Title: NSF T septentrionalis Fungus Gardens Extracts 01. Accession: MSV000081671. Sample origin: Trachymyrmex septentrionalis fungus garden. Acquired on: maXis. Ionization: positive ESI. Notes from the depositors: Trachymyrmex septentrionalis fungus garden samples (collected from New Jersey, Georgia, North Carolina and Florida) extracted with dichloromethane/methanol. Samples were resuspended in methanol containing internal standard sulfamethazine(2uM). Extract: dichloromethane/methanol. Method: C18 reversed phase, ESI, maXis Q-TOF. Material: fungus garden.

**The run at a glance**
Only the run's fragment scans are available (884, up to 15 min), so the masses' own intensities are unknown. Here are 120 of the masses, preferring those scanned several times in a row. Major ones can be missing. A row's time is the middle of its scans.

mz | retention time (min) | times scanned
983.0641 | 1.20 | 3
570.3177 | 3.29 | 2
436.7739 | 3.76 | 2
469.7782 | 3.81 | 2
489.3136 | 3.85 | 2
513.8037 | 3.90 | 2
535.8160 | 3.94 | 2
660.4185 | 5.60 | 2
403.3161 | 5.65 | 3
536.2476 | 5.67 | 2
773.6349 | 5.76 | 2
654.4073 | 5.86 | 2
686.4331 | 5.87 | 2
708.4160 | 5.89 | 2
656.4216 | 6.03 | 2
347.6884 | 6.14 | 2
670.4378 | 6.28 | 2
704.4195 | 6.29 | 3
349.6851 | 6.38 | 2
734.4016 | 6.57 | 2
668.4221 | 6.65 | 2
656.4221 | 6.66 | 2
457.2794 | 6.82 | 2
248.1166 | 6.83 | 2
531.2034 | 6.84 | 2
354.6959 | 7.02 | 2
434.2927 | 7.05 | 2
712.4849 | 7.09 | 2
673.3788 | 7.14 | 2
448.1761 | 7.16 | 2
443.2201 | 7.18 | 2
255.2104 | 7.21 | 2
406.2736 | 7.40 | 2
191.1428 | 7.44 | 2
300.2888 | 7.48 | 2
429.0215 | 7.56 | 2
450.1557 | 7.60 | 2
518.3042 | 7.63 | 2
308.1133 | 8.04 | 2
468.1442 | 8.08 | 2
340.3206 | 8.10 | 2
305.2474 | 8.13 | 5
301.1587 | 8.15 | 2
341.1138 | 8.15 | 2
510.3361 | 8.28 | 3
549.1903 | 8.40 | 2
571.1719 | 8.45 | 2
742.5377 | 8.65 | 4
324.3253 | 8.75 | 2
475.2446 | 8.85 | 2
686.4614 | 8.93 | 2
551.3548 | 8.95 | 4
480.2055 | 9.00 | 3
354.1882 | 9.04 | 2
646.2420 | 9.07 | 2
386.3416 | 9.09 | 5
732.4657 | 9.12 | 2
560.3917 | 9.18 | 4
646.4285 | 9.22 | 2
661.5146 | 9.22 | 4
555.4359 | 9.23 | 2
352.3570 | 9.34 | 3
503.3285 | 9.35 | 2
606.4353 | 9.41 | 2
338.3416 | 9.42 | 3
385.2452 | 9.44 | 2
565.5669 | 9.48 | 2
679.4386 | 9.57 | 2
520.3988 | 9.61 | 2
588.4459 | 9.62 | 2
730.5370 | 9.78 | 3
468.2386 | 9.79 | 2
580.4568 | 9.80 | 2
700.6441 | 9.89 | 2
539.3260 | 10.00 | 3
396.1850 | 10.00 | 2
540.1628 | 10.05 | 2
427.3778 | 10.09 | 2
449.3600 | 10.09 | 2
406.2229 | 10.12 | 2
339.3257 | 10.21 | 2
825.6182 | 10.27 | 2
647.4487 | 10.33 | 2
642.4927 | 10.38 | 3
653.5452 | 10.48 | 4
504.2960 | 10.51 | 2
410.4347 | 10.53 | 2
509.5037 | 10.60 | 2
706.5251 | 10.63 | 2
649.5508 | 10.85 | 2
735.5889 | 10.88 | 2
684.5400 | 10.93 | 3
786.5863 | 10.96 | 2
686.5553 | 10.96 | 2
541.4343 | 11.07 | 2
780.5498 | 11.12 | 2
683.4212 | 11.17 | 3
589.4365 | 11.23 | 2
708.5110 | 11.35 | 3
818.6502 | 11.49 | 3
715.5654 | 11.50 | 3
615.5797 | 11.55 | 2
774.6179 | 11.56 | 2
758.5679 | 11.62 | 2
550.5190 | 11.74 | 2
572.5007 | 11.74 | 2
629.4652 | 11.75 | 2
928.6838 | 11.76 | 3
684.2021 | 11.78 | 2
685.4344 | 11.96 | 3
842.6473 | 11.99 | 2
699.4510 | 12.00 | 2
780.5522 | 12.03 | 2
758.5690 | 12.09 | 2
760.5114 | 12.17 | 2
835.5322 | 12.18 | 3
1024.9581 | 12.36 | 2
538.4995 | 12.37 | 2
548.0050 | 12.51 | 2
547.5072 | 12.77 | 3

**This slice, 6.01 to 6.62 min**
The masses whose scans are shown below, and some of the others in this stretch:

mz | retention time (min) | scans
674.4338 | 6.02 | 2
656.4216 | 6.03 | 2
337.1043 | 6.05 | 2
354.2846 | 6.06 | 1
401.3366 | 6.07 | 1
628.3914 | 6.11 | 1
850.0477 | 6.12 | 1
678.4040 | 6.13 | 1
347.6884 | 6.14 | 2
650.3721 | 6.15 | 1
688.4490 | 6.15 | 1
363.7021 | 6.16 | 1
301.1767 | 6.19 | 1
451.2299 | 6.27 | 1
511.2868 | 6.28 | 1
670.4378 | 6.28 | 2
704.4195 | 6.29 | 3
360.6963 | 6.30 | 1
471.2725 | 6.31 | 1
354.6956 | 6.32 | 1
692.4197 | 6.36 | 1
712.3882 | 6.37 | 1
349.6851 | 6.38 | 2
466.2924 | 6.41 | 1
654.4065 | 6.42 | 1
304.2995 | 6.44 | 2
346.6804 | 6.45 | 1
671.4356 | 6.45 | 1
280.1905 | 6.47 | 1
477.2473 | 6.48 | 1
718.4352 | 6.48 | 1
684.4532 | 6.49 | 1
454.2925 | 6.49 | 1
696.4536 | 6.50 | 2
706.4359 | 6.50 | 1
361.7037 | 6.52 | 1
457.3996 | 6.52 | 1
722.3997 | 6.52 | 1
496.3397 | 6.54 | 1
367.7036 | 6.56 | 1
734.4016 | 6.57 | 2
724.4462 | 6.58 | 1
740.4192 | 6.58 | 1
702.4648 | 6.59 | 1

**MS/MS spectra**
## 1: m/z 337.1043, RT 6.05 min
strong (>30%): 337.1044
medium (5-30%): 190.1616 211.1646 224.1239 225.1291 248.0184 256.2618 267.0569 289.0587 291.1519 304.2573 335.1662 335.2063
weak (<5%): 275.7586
Best ion formula, uncertain: C18H18NaO5+. This ion alone may not settle the call.

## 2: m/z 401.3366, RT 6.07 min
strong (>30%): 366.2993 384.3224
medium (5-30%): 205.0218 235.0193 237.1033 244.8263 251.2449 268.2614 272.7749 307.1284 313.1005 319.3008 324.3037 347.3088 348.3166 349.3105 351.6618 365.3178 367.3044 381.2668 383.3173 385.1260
Ion formula C22H45N2O4+; adduct and structure open. This scan alone may not settle the call.

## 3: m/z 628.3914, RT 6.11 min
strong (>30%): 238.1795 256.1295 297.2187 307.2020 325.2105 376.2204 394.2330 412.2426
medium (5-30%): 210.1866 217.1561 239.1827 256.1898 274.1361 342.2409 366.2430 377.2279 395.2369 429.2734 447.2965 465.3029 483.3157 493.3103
Tentatively Stephensiolide C, CCCCCCCCCC(=O)NC1C(=O)NC(CO)C(=O)NC(CO)C(=O)NC(C(C)C)C(=O)NC(C(C)C)C(=O)OC1C or a related isomer (C30H53N5O9, [M+H]+). Estimated probability 0.50.
Peaks: 217.1561 C13H19N3+•; 238.1795 C14H24NO2+; 256.1295 C11H18N3O4+; 256.1898 C14H26NO3+; 274.1361 C6H20N5O7+; 297.2187 C19H27N3+•; 307.2020 C17H27N2O3+; 377.2279 C17H33N2O7+; 394.2330 C20H32N3O5+; 412.2426 C20H34N3O6+; 429.2734 C22H39NO7+•; 483.3157 C24H43N4O6+; 493.3103 C23H45N2O9+
Ranked candidates for C30H53N5O9 [M+H]+: Stephensiolide C, CCCCCCCCCC(=O)NC1C(=O)NC(CO)C(=O)NC(CO)C(=O)NC(C(C)C)C(=O)NC(C(C)C)C(=O)OC1C (0.34); not listed (0.66)

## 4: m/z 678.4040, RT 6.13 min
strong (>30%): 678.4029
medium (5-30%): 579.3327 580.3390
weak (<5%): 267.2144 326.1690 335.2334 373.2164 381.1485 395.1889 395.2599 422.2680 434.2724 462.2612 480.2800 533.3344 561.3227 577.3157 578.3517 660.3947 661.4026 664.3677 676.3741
Best ion formula, uncertain: C32H57N5NaO9+.

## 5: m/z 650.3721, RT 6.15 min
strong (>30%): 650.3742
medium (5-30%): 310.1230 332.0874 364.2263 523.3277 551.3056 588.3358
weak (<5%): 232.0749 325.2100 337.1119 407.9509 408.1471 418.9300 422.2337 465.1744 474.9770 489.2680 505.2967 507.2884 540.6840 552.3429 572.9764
Comes out with scan 3, and the two masses fit one molecule, C30H53N5O9, as [M+H]+ there and [M+Na]+ here. That would make the ion C30H53N5NaO9+.
Peaks: 232.0749 C16H10NO+; 325.2100 C15H30N2NaO4+; 332.0874 C15H14N3O6+; 337.1119 C12H18N4NaO6+; 408.1471 C15H23N5NaO7+; 489.2680 C23H38N4NaO6+; 650.3742 C30H53N5NaO9+ precursor

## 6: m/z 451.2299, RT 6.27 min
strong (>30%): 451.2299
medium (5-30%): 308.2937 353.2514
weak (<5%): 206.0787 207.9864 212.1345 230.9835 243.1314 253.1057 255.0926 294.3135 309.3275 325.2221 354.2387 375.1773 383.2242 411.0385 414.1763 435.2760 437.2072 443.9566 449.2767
Best ion formula, uncertain: C22H36NaO8+. This ion alone may not settle the call.

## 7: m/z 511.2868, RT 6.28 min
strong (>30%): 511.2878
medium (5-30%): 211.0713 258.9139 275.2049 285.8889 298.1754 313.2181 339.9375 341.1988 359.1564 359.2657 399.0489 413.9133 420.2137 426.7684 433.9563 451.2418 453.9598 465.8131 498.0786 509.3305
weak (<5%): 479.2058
Best ion formula, uncertain: C25H44NaO9+. This ion alone may not settle the call.

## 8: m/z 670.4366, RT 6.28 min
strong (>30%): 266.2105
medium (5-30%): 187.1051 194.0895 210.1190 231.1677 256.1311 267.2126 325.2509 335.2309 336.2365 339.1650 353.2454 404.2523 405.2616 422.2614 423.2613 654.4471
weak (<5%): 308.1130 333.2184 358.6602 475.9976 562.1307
Ion C33H60N5O9+, likely [M+H]+ of C33H59N5O9; structure open. Estimated probability 0.91.
Peaks: 210.1190 C5H16N5O4+; 266.2105 C16H28NO2+; 333.2184 C19H29N2O3+; 353.2454 C22H31N3O+•; 404.2523 C22H34N3O4+; 422.2614 C17H36N5O7+
Ranked candidates for C33H59N5O9 [M+H]+: Stephensiolide I, CCCCCCCCCCCC(=O)NC1C(=O)NC(CO)C(=O)NC(CO)C(=O)NC(C(C)C)C(=O)NC(C(C)CC)C(=O)OC1C (0.25); not listed (0.75)

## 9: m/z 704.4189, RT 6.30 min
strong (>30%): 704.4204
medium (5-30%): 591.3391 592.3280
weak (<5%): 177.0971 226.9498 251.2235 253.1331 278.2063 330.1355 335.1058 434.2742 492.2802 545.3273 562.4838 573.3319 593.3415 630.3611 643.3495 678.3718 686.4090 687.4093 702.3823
Best ion formula, uncertain: C34H59N5NaO9+. Estimated probability 0.55.
Peaks: 177.0971 C5H13N4O3+; 251.2235 C14H27N4+; 253.1331 C16H17N2O+; 278.2063 C12H28N3O4+; 330.1355 C19H16N5O+; 686.4090 C34H57N5NaO8+ loss of H2O; 704.4204 C34H59N5NaO9+ precursor

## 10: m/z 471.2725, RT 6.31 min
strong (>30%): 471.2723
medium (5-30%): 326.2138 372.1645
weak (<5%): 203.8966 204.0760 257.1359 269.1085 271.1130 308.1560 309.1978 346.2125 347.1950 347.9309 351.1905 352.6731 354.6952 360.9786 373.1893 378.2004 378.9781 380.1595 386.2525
Best ion formula, uncertain: C26H40NaO6+. This scan alone may not settle the call.

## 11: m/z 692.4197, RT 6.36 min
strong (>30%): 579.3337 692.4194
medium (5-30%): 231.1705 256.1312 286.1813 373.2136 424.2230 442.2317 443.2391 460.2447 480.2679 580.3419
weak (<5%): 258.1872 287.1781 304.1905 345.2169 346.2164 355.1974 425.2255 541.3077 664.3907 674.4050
Comes out with scan 8, and the two masses fit one molecule, C33H59N5O9, as [M+H]+ there and [M+Na]+ here. So this ion is probably C33H59N5NaO9+.
Peaks: 231.1705 C11H23N2O3+; 256.1312 C14H19NNaO2+; 304.1905 C18H26NO3+; 345.2169 C20H29N2O3+; 346.2164 C24H28NO+; 442.2317 C22H33N3NaO5+; 460.2447 C24H37NaO7+•; 541.3077 C25H46N2NaO9+; 579.3337 C27H48N4NaO8+; 580.3419 C27H49N4NaO8+•; 664.3907 C31H55N5NaO9+ loss of C2H4; 692.4194 C33H59N5NaO9+ precursor

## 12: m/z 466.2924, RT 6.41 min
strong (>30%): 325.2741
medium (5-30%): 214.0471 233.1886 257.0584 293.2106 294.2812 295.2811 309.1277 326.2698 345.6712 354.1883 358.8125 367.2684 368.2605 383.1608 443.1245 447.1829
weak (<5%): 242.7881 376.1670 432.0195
LPE 17:1, C22H44NO7P, [M+H]+; lysophosphatidylethanolamine by its class-specific fragments. The chain is known only by its carbons and double bonds.
Peaks: 214.0471 C5H13NO6P+; 233.1886 C16H25O+; 325.2741 C20H37O3+; 326.2698 C19H36NO3+

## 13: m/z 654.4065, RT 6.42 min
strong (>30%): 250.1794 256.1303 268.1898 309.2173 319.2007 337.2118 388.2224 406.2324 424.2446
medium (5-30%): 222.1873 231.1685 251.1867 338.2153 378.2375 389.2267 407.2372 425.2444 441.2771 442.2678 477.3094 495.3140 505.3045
Best ion formula, uncertain: C32H56N5O9+. This scan alone may not settle the call. Estimated probability 0.72.
Peaks: 250.1794 C15H24NO2+; 251.1867 C13H23N4O+; 256.1303 C13H20O5+•; 268.1898 C15H26NO3+; 309.2173 C17H29N2O3+; 319.2007 C18H27N2O3+; 337.2118 C18H29N2O4+; 378.2375 C20H32N3O4+; 388.2224 C21H30N3O4+; 406.2324 C21H32N3O5+; 424.2446 C21H34N3O6+; 477.3094 C30H41N2O3+; 505.3045 C31H41N2O4+
Ranked candidates for C32H55N5O9 [M+H]+: Stephensiolide E, CCCCCCC=CCCCC(=O)NC1C(=O)NC(CO)C(=O)NC(CO)C(=O)NC(C(C)C)C(=O)NC(C(C)C)C(=O)OC1C (0.24); not listed (0.76)

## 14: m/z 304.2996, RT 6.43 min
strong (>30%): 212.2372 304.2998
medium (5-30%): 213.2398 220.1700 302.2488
Ion formula C21H38N+; adduct and structure open. Estimated probability 0.98. Class: Benzene and substituted derivatives. This scan alone may not settle the call.
Peaks: 212.2372 C14H30N+ loss of C7H8; 304.2998 C21H38N+ precursor

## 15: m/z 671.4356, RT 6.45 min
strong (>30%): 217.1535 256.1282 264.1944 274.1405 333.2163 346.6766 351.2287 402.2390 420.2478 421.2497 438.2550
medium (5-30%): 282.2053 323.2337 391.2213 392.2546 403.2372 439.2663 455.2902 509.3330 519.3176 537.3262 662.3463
Best ion formula, uncertain: C32H59N6O9+. This ion alone may not settle the call. Estimated probability 0.55.
Peaks: 256.1282 C11H18N3O4+; 282.2053 C16H28NO3+; 323.2337 C18H31N2O3+; 333.2163 C19H29N2O3+; 391.2213 C21H31N2O5+; 392.2546 C21H34N3O4+; 402.2390 C24H34O5+•; 420.2478 C22H34N3O5+; 438.2550 C17H36N5O8+; 509.3330 C26H45N4O6+; 519.3176 C29H45NO7+•

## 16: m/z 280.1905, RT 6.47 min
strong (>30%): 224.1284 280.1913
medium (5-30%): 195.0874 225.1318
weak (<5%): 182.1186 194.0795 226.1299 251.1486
Ion C16H26NO3+, likely [M+H]+ of C16H25NO3; structure open. This scan alone may not settle the call. Estimated probability 0.72.
Peaks: 224.1284 C12H18NO3+ loss of C4H8; 280.1913 C16H26NO3+ precursor

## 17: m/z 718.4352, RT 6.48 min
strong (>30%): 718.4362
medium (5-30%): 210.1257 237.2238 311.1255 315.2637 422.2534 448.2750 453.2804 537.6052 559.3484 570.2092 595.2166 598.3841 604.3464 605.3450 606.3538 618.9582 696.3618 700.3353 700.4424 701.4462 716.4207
Ion formula C35H61N5NaO9+; adduct and structure open. This ion alone may not settle the call.

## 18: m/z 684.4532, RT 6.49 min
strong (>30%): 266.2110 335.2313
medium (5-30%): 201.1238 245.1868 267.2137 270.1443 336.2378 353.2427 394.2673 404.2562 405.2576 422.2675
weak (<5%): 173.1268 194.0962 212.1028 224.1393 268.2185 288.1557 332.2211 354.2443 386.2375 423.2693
Ion C34H62N5O9+, likely [M+H]+ of C34H61N5O9; structure open. Estimated probability 0.97. Class: Peptidomimetics.
Peaks: 201.1238 C9H17N2O3+; 245.1868 C12H25N2O3+; 266.2110 C16H28NO2+; 270.1443 C12H20N3O4+; 288.1557 C12H22N3O5+; 332.2211 C20H30NO3+; 353.2427 C19H33N2O4+; 404.2562 C24H36O5+•; 422.2675 C24H38O6+•
Ranked candidates for C34H61N5O9 [M+H]+: Stephensiolide K, CCCCCCCCCCCC(=O)NC1C(=O)NC(CO)C(=O)NC(CO)C(=O)NC(C(C)CC)C(=O)NC(C(C)CC)C(=O)OC1C (0.10); not listed (0.90)

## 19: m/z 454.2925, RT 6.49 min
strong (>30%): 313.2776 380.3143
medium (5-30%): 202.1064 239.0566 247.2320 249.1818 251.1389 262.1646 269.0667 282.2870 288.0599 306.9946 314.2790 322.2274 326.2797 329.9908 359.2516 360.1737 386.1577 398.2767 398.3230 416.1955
Best ion formula, uncertain: C21H45NO7P+. Much of the strong signal is not assigned to this ion.

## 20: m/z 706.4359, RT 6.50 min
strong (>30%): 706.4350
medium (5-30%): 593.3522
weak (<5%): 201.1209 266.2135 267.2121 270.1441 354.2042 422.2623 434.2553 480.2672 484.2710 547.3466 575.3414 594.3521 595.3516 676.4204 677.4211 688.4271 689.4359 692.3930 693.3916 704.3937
Comes out with scan 18, and together they fit one molecule, C34H61N5O9, as [M+H]+ there and [M+Na]+ here. The ion is then C34H61N5NaO9+.
Peaks: 201.1209 C7H18N2NaO3+; 270.1441 C12H20N3O4+; 354.2042 C20H29NNaO3+; 575.3414 C28H48N4NaO7+; 688.4271 C34H59N5NaO8+ loss of H2O; 706.4350 C34H61N5NaO9+ precursor
Ranked candidates for C34H61N5O9 [M+Na]+: Stephensiolide K, CCCCCCCCCCCC(=O)NC1C(=O)NC(CO)C(=O)NC(CO)C(=O)NC(C(C)CC)C(=O)NC(C(C)CC)C(=O)OC1C (0.09); CCCCCCCCC1OC(=O)CN=C(O)C(C(C)O)N=C(O)C(CO)N=C(O)C(C(C)CC)N=C(O)C(CC(C)C)N(C)C(=O)C1C (0.09); CCCCCCCCCCCCC(=O)NC1C(=O)NC(CO)C(=O)NC(CO)C(=O)NC(C(C)C)C(=O)NC(C(C)CC)C(=O)OC1C (in silico) (0.06); not listed (0.76)

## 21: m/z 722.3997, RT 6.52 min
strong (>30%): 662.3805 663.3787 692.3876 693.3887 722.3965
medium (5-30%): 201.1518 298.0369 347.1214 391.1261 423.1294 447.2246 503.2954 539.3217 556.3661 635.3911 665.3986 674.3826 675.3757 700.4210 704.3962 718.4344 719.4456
Losses from the precursor: CH2O to 692.3876, C2H4O2 to 662.3805.

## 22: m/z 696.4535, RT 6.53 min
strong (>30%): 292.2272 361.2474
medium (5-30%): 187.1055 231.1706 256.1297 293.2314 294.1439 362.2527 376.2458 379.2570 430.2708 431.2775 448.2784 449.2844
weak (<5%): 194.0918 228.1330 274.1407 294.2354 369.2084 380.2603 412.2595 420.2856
Ion C35H62N5O9+, likely [M+H]+ of C35H61N5O9; structure open. Estimated probability 0.94. Class: Peptidomimetics.
Peaks: 194.0918 C9H12N3O2+; 231.1706 C11H23N2O3+; 256.1297 C11H18N3O4+; 292.2272 C18H30NO2+; 294.1439 C14H20N3O4+; 361.2474 C21H33N2O3+; 430.2708 C24H36N3O4+

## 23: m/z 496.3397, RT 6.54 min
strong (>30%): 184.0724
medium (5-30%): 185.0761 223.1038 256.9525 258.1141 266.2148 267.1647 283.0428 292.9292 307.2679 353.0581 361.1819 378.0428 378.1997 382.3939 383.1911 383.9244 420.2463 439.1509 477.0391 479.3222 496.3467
Ion formula C24H51NO7P+; adduct and structure open. Much of the strong signal is not assigned to this ion.

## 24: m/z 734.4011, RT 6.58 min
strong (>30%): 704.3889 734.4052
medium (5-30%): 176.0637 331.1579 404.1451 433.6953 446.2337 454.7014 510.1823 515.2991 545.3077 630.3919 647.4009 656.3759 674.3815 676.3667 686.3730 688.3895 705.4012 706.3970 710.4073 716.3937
Losses from the precursor: CH2O to 704.3889, C2H4O2 to 674.3815.

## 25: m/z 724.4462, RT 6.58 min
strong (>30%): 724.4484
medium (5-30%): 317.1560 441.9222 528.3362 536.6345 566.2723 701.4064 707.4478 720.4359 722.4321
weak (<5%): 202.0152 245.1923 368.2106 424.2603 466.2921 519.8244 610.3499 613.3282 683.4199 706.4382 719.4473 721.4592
Best ion formula, uncertain: C34H63N5NaO10+. This ion alone may not settle the call.

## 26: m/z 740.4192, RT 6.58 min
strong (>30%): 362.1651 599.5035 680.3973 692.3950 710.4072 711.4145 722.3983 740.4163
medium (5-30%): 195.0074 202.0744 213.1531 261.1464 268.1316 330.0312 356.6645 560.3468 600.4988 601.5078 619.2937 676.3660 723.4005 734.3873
Appears at about the same time as scan 22, and together they fit one molecule, C35H61N5O9, as [M+H]+ there and [M+2Na-H]+ here. Without that clue: Losses from the precursor: CH2O to 710.4072, C2H4O2 to 680.3973.

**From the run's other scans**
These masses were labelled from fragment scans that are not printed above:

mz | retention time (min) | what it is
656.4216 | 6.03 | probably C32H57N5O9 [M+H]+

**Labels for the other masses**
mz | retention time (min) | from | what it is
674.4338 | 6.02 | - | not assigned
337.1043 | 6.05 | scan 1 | tentatively C18H18NaO5+
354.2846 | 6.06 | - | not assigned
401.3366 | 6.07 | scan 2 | probably C22H45N2O4+
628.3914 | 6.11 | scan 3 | tentatively Stephensiolide C or an isomer, C30H53N5O9 [M+H]+
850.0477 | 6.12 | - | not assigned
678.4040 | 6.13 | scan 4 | tentatively C32H57N5NaO9+
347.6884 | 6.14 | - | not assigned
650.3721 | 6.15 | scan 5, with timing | probably [M+Na]+ of the molecule that gives 628.3914 (tentatively Stephensiolide C or an isomer)
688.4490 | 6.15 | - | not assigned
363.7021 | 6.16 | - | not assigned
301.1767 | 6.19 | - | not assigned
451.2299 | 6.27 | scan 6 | tentatively C22H36NaO8+
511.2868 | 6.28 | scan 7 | tentatively C25H44NaO9+
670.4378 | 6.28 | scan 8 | probably C33H59N5O9 [M+H]+
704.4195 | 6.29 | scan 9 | tentatively C34H59N5NaO9+
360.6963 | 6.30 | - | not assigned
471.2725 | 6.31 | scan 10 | tentatively C26H40NaO6+
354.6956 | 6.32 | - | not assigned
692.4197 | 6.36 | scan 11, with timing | probably [M+Na]+ of the molecule that gives 670.4378 (C33H59N5O9)
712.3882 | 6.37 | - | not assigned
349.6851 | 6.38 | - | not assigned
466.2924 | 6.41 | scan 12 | LPE 17:1, C22H44NO7P [M+H]+
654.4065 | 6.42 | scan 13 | tentatively C32H56N5O9+
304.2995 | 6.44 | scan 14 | probably C21H38N+
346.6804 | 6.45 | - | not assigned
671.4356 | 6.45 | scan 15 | tentatively C32H59N6O9+
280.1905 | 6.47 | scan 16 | probably C16H25NO3 [M+H]+
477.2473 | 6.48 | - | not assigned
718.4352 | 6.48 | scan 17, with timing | probably [M+Na]+ of the molecule that gives 696.4536 (C35H61N5O9)
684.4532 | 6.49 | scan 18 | probably C34H61N5O9 [M+H]+
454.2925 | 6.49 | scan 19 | tentatively C21H45NO7P+ (the spectrum may be mixed)
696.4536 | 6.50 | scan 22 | probably C35H61N5O9 [M+H]+
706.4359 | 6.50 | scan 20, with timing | probably [M+Na]+ of the molecule that gives 684.4532 (C34H61N5O9)
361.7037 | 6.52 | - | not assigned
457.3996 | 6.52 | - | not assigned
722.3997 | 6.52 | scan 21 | not assigned
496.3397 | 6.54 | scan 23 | probably C24H51NO7P+ (the spectrum may be mixed)
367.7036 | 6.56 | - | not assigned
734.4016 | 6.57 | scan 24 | not assigned
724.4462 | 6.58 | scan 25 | tentatively C34H63N5NaO10+
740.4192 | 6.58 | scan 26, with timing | probably [M+2Na-H]+ of the molecule that gives 696.4536 (C35H61N5O9)
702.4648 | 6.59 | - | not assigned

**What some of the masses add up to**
- At 6.11 min, 2 masses probably come from one molecule, tentatively Stephensiolide C or an isomer (C30H53N5O9): 628.3914 [M+H]+ and 650.3721 [M+Na]+.
- At 6.28 min, 2 masses probably come from one molecule, C33H59N5O9: 670.4378 [M+H]+ and 692.4197 [M+Na]+.
- At 6.49 min, 2 masses probably come from one molecule, C34H61N5O9: 684.4532 [M+H]+ and 706.4359 [M+Na]+.
- At 6.50 min, 3 masses probably come from one molecule, C35H61N5O9: 696.4536 [M+H]+, 718.4352 [M+Na]+ and 740.4192 [M+2Na-H]+.